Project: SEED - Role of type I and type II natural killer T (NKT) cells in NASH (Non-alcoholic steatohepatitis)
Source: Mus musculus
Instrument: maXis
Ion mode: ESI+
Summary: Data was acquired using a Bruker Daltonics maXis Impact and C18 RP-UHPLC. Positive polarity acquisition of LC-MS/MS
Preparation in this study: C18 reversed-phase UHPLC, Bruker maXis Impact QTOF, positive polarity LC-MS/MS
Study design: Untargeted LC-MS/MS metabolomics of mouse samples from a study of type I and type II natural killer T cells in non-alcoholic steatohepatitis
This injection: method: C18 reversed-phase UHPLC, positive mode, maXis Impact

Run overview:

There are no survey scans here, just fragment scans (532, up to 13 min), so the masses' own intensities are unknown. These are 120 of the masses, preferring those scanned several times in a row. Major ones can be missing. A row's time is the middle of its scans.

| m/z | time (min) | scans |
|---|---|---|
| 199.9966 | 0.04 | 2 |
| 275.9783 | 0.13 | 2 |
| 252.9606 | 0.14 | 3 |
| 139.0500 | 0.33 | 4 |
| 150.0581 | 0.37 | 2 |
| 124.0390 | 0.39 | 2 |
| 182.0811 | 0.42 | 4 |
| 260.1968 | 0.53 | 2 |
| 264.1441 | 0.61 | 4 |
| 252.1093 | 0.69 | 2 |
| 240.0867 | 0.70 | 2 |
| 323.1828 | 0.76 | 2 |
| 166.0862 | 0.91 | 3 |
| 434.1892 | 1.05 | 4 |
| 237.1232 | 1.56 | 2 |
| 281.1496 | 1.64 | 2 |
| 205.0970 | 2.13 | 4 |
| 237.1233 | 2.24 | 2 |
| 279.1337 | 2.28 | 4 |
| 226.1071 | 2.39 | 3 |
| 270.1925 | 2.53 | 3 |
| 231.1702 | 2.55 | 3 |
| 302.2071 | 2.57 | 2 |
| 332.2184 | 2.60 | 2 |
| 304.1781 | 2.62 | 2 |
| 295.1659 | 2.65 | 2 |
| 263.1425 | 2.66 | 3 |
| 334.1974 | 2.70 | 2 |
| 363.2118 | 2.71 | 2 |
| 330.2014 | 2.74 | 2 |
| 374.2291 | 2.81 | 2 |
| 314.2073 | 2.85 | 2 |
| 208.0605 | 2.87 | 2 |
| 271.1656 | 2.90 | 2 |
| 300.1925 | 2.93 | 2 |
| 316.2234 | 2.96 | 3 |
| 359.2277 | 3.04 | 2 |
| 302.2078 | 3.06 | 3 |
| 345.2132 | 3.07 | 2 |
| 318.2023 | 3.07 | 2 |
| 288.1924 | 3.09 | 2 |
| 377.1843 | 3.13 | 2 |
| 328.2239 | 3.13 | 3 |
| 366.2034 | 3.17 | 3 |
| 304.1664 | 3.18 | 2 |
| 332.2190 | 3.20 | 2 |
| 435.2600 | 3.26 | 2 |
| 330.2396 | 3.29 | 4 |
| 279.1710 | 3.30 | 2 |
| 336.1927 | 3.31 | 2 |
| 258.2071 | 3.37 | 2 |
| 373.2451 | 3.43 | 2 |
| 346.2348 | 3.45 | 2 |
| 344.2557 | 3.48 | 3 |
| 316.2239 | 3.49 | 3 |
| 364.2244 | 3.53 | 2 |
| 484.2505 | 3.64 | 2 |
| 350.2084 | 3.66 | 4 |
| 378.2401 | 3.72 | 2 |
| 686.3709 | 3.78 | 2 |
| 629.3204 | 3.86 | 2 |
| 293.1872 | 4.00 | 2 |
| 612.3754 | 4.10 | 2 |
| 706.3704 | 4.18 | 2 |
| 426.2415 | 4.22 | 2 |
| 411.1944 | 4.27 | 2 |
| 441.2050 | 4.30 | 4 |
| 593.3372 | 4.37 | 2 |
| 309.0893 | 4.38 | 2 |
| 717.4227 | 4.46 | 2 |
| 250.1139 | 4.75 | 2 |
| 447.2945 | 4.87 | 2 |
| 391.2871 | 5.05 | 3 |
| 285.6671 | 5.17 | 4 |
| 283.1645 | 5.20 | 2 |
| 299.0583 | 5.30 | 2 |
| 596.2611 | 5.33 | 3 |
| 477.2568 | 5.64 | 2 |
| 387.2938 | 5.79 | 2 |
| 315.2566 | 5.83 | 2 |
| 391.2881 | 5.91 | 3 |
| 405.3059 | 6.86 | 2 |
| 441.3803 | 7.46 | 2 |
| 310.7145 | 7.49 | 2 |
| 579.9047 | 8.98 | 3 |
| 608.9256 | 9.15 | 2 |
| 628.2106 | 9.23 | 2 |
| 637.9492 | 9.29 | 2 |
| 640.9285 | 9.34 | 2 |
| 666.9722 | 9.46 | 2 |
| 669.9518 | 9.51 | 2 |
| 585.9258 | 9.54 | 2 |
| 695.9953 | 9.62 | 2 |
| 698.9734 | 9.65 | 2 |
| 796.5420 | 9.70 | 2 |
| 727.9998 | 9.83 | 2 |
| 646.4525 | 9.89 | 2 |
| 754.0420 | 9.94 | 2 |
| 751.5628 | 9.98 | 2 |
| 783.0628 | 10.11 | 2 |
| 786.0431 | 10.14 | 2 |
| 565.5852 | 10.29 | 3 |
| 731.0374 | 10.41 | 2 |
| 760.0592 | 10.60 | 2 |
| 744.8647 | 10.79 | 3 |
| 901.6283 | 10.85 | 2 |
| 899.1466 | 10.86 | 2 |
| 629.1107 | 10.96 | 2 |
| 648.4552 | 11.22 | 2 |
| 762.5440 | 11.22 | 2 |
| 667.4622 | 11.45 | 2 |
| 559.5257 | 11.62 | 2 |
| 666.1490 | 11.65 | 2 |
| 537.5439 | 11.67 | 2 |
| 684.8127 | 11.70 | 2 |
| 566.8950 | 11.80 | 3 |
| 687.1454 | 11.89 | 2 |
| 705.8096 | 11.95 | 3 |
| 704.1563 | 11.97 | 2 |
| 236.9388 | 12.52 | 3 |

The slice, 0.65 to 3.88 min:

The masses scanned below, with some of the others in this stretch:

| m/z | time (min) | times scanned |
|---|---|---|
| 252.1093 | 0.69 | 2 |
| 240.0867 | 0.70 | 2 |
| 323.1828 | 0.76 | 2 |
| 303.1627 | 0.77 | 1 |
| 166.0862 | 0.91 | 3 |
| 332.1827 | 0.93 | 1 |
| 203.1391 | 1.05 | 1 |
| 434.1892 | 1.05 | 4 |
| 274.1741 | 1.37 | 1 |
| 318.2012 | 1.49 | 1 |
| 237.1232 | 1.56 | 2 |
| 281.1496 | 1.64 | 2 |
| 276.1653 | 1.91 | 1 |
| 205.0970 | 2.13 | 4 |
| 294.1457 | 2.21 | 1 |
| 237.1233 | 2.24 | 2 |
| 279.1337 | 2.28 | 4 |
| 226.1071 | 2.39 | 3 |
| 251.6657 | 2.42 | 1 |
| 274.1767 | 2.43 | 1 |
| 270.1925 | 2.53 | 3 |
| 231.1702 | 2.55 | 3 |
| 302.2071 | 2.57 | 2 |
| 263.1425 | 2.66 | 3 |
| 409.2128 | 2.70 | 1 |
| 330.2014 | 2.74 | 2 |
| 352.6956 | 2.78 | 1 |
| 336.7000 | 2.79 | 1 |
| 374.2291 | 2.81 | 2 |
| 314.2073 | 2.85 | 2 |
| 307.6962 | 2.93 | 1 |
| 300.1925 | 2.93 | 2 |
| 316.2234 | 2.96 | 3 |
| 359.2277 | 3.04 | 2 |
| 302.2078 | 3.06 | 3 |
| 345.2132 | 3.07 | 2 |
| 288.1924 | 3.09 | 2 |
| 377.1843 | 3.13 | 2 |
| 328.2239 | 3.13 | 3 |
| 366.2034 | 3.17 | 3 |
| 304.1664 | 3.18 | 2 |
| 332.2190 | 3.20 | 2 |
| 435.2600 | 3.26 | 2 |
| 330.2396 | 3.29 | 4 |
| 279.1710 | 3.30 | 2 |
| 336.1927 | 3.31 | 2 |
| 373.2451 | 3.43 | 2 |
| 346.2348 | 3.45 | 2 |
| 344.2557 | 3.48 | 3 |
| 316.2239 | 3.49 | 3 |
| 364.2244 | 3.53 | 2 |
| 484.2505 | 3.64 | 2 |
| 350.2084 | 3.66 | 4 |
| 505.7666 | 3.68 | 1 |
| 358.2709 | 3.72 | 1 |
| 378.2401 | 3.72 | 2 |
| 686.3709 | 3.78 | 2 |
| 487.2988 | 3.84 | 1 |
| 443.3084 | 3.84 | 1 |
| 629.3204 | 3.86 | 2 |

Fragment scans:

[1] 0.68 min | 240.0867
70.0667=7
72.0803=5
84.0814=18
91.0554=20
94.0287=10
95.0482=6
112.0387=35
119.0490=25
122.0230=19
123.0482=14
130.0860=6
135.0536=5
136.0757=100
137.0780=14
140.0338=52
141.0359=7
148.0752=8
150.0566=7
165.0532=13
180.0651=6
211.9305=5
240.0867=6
Likely O=C(CO)NC(Cc1ccc(O)cc1)C(=O)O (C11H13NO5, [M+H]+). Likely class: Carboxylic acids and derivatives.
Annotated peaks:
  240.0867 precursor
  180.0651 C9H10NO3+ from *NC(Cc1ccc(O)cc1)C(=O)O
  165.0532 C9H9O3+ from *C(Cc1ccc(O)cc1)C(=O)O
  150.0566 C8H8NO2+ (loss of C3H6O3)
  148.0752 C9H10NO+ (loss of C2H4O4)
  140.0338 C6H6NO3+
  136.0757 C8H10NO+ tyrosine immonium
  122.0230 C6H4NO2+
  119.0490 C8H7O+
  112.0387 C5H6NO2+
  95.0482 C6H7O+ from *c1ccc(O)cc1
  94.0287 C5H4NO+
  91.0554 C7H7+ benzyl/tropylium
  84.0814 C5H10N+
  72.0803 C4H10N+
  70.0667 C4H8N+
Chance of each structure for C11H13NO5 [M+H]+:
  O=C(CO)NC(Cc1ccc(O)cc1)C(=O)O: 0.70
  none of these: 0.30

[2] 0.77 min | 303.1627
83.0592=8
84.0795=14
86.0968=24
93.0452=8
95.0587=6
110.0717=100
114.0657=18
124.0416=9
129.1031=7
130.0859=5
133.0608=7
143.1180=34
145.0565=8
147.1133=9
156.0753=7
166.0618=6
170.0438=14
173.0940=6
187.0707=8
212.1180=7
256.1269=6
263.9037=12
Small ions: 86.0968 C5H12N+, 84.0795 C5H10N+.

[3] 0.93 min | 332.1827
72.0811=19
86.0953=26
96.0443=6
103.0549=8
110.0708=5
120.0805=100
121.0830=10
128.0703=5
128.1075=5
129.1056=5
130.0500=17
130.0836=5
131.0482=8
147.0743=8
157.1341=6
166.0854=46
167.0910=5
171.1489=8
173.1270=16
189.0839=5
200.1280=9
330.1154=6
Small ions: 86.0953 C5H12N+, 72.0811 C4H10N+. Formula candidates: C14H26N3O6+, score 0.17.

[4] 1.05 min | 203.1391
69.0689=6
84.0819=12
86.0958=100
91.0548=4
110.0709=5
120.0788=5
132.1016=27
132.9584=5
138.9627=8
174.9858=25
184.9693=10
[M+H]+ of C9H18N2O3; a weak lead is Ala-Leu, CC(C)CC(NC(=O)C(C)N)C(=O)O or something close to it. Likely class: Carboxylic acids and derivatives.
Annotated peaks:
  132.1016 C6H14NO2+ (loss of C3H5NO)
  91.0548 C7H7+
  86.0958 C5H12N+
  84.0819 C5H10N+
  69.0689 C5H9+

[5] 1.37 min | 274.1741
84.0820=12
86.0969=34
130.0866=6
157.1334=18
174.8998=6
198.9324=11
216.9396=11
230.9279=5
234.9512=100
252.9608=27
Small ions: 86.0969 C5H12N+, 84.0820 C5H10N+.

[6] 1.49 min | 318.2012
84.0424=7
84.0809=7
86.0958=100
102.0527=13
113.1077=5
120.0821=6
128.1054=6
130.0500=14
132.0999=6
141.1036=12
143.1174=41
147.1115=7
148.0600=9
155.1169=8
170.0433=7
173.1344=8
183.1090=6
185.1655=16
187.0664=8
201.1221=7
Small ions: 147.1115 C6H15N2O2+, 113.1077 C6H13N2+, 86.0958 C5H12N+, 84.0809 C5H10N+.

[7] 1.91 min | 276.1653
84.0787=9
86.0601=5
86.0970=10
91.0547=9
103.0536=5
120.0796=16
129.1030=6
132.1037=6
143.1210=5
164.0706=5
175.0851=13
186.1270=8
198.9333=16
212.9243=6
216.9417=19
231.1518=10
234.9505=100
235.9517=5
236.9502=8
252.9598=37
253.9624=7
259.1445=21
Small ions: 132.1037 C6H14NO2+, 86.0970 C5H12N+.

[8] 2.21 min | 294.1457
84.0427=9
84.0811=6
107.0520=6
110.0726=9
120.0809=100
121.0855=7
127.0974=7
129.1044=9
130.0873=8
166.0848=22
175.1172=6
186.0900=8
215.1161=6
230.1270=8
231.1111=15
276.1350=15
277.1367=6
[M+H]+ of C14H19N3O4; a weak lead is Gln-Phe, NC(=O)CCC(N)C(=O)NC(Cc1ccccc1)C(=O)O or something close to it. Likely class: Carboxylic acids and derivatives.
Annotated peaks:
  276.1350 C14H18N3O3+ (loss of H2O)
  231.1111 C13H15N2O2+ (loss of CH5NO2)
  230.1270 C13H16N3O+ (loss of CH2O2 + H2O)
  215.1161 C13H15N2O+ (loss of CH5NO3)
  186.0900 C12H12NO+
  166.0848 C9H12NO2+
  130.0873 C6H12NO2+
  84.0811 C5H10N+
  84.0427 C4H6NO+

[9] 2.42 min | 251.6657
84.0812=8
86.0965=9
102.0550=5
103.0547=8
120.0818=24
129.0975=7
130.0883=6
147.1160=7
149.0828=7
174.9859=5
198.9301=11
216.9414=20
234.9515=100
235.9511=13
Unassigned.

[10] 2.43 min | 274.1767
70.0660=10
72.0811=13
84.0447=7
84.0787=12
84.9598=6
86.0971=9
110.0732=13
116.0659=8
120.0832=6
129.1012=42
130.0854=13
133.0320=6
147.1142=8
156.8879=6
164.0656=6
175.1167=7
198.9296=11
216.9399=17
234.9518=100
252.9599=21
Small ions: 86.0971 C5H12N+, 72.0811 C4H10N+, 70.0660 C4H8N+.

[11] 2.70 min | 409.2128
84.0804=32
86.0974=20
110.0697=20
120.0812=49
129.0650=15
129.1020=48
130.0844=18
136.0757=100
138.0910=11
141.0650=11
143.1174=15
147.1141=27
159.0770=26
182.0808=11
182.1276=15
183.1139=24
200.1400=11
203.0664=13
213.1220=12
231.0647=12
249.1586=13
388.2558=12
Small ions: 86.0974 C5H12N+, 84.0804 C5H10N+.

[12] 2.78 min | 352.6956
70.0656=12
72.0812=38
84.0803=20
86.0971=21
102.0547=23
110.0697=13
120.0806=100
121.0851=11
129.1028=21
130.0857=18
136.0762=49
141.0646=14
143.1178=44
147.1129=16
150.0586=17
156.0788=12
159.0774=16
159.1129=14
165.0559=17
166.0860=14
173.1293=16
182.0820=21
Small ions: 102.0547 C4H8NO2+, 86.0971 C5H12N+, 84.0803 C5H10N+, 72.0812 C4H10N+, 70.0656 C4H8N+.

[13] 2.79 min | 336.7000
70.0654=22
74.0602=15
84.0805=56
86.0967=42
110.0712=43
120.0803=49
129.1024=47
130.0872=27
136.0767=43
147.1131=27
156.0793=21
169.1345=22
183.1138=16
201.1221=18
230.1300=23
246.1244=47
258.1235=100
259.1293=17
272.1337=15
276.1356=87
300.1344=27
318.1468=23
Small ions: 86.0967 C5H12N+, 84.0805 C5H10N+, 74.0602 C3H8NO+, 70.0654 C4H8N+.

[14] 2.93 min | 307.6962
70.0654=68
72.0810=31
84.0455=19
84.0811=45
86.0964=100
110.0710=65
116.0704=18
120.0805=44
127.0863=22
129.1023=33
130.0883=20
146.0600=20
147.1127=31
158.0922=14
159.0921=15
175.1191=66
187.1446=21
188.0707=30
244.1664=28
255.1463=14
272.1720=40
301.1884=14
Small ions: 86.0964 C5H12N+, 84.0811 C5H10N+, 84.0455 C4H6NO+, 72.0810 C4H10N+, 70.0654 C4H8N+.

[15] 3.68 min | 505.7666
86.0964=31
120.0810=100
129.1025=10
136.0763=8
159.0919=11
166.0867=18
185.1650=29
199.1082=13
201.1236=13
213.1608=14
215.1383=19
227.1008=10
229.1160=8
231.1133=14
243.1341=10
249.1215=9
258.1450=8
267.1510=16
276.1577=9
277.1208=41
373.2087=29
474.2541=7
Small ions: 86.0964 C5H12N+.

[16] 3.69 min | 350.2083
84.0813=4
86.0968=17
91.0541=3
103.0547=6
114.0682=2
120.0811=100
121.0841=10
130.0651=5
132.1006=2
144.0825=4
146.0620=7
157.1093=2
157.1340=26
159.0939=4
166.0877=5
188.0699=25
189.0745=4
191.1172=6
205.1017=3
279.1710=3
Likely formula C18H27N3O4 ([M+H]+, ion C18H28N3O4+).
Annotated peaks:
  191.1172 C11H15N2O+
  188.0699 C11H10NO2+
  166.0877 C9H12NO2+
  157.1340 C8H17N2O+
  130.0651 C9H8N+
  103.0547 C8H7+
  86.0968 C5H12N+
Chance of each structure for C18H27N3O4 [M+H]+:
  Phe-Ala-Ile, CCC(C)C(NC(=O)C(C)NC(=O)C(N)Cc1ccccc1)C(=O)O: 0.10
  Ala-Phe-Leu, CC(C)CC(NC(=O)C(Cc1ccccc1)NC(=O)C(C)N)C(=O)O: 0.05
  none of these: 0.85

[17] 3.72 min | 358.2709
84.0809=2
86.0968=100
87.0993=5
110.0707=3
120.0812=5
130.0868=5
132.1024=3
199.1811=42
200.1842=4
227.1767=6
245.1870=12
Likely formula C18H35N3O4 ([M+H]+, ion C18H36N3O4+).
Annotated peaks:
  245.1870 C12H25N2O3+
  199.1811 C11H23N2O+
  130.0868 C6H12NO2+
  86.0968 C5H12N+
Chance of each structure for C18H35N3O4 [M+H]+:
  Leu-leu-leu, CC(C)CC(N)C(=O)NC(CC(C)C)C(=O)NC(CC(C)C)C(=O)O: 0.15
  Ile-Ile-Ile, CCC(C)C(N)C(=O)NC(C(=O)NC(C(=O)O)C(C)CC)C(C)CC: 0.04
  none of these: 0.81

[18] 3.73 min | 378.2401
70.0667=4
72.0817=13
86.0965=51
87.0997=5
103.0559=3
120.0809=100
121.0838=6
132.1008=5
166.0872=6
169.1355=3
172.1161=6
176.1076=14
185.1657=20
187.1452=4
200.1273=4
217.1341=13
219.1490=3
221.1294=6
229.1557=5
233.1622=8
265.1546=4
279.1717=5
[M+H]+ of C20H31N3O4; a weak lead is Val-Leu-Phe, CC(C)CC(NC(=O)C(N)C(C)C)C(=O)NC(Cc1ccccc1)C(=O)O or something close to it. Likely class: Polypeptides.
Annotated peaks:
  279.1717 C15H23N2O3+ (loss of C5H9NO)
  229.1557 C11H21N2O3+
  221.1294 C12H17N2O2+
  217.1341 C13H17N2O+
  187.1452 C9H19N2O2+
  185.1657 C10H21N2O+
  176.1076 C11H14NO+
  166.0872 C9H12NO2+
  132.1008 C6H14NO2+
  86.0965 C5H12N+
  72.0817 C4H10N+

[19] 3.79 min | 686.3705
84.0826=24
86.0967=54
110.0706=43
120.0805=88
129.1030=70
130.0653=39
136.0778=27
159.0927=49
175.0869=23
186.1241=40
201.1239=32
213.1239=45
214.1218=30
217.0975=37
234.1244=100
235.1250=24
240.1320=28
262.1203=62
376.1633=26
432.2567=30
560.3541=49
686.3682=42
Small ions: 86.0967 C5H12N+, 84.0826 C5H10N+.

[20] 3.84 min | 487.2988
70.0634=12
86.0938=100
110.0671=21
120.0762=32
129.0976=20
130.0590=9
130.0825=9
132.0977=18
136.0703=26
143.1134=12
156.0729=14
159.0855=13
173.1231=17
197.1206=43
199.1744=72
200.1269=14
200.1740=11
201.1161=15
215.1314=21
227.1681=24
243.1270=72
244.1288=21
Small ions: 70.0634 C4H8N+.

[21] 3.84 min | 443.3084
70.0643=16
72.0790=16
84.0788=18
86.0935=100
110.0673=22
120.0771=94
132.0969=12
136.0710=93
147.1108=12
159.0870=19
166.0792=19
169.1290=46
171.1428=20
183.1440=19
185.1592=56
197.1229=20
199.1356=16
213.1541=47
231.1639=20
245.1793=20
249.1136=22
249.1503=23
Small ions: 72.0790 C4H10N+, 70.0643 C4H8N+.

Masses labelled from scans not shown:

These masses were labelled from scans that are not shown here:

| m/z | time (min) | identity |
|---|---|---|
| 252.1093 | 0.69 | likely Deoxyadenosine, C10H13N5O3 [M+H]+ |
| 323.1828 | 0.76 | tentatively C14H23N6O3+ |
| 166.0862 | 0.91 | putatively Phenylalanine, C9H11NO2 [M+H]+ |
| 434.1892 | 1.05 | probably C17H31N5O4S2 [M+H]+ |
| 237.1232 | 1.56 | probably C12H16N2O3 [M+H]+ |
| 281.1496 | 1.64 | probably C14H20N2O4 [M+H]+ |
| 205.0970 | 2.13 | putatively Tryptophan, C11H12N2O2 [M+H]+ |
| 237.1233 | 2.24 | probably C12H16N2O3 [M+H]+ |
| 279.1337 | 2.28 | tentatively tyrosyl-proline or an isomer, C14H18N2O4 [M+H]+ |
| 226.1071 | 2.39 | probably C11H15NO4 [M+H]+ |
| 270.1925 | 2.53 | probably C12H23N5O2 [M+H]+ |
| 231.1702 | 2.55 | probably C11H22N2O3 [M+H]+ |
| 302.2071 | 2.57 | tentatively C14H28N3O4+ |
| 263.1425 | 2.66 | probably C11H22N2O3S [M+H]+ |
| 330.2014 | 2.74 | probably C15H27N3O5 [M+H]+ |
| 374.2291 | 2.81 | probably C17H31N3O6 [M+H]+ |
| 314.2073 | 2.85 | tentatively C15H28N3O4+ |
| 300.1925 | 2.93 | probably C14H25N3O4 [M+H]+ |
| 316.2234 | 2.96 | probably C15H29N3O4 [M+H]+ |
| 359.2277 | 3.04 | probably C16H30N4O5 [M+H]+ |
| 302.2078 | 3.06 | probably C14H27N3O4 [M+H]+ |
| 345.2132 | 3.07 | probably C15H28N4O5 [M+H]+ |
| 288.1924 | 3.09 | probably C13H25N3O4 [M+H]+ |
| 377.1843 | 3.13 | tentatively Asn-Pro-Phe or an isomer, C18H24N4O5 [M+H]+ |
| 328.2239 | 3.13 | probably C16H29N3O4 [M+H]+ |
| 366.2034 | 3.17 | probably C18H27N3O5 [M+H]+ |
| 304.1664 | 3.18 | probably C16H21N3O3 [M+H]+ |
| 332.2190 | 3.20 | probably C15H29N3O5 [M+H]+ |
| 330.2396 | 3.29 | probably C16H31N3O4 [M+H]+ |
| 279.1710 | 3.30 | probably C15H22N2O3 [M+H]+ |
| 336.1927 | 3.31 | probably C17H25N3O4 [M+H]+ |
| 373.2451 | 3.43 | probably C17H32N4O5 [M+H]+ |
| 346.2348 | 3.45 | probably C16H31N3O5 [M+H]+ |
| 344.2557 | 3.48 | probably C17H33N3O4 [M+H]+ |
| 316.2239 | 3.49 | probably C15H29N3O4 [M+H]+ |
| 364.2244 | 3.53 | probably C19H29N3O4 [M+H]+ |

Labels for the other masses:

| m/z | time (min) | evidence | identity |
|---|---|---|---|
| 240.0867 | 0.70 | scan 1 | likely O=C(CO)NC(Cc1ccc(O)cc1)C(=O)O, C11H13NO5 [M+H]+ |
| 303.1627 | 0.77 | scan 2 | not assigned |
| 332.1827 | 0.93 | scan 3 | not assigned |
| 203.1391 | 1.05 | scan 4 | tentatively Ala-Leu or an isomer, C9H18N2O3 [M+H]+ |
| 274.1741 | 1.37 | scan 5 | not assigned |
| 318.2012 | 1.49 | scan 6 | not assigned |
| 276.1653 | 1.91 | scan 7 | not assigned |
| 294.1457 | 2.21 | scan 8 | tentatively Gln-Phe or an isomer, C14H19N3O4 [M+H]+ |
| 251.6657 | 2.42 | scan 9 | not assigned |
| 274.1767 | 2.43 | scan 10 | not assigned |
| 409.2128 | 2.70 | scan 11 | not assigned |
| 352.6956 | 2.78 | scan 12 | not assigned |
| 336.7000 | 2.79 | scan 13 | not assigned |
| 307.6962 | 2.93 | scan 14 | not assigned |
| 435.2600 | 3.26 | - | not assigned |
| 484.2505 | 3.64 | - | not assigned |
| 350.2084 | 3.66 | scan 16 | probably C18H27N3O4 [M+H]+ |
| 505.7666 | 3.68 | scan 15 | not assigned |
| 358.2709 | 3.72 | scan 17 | probably C18H35N3O4 [M+H]+ |
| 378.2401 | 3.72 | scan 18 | tentatively Val-Leu-Phe or an isomer, C20H31N3O4 [M+H]+ |
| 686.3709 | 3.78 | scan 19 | not assigned |
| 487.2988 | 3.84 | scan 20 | not assigned |
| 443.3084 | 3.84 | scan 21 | not assigned |
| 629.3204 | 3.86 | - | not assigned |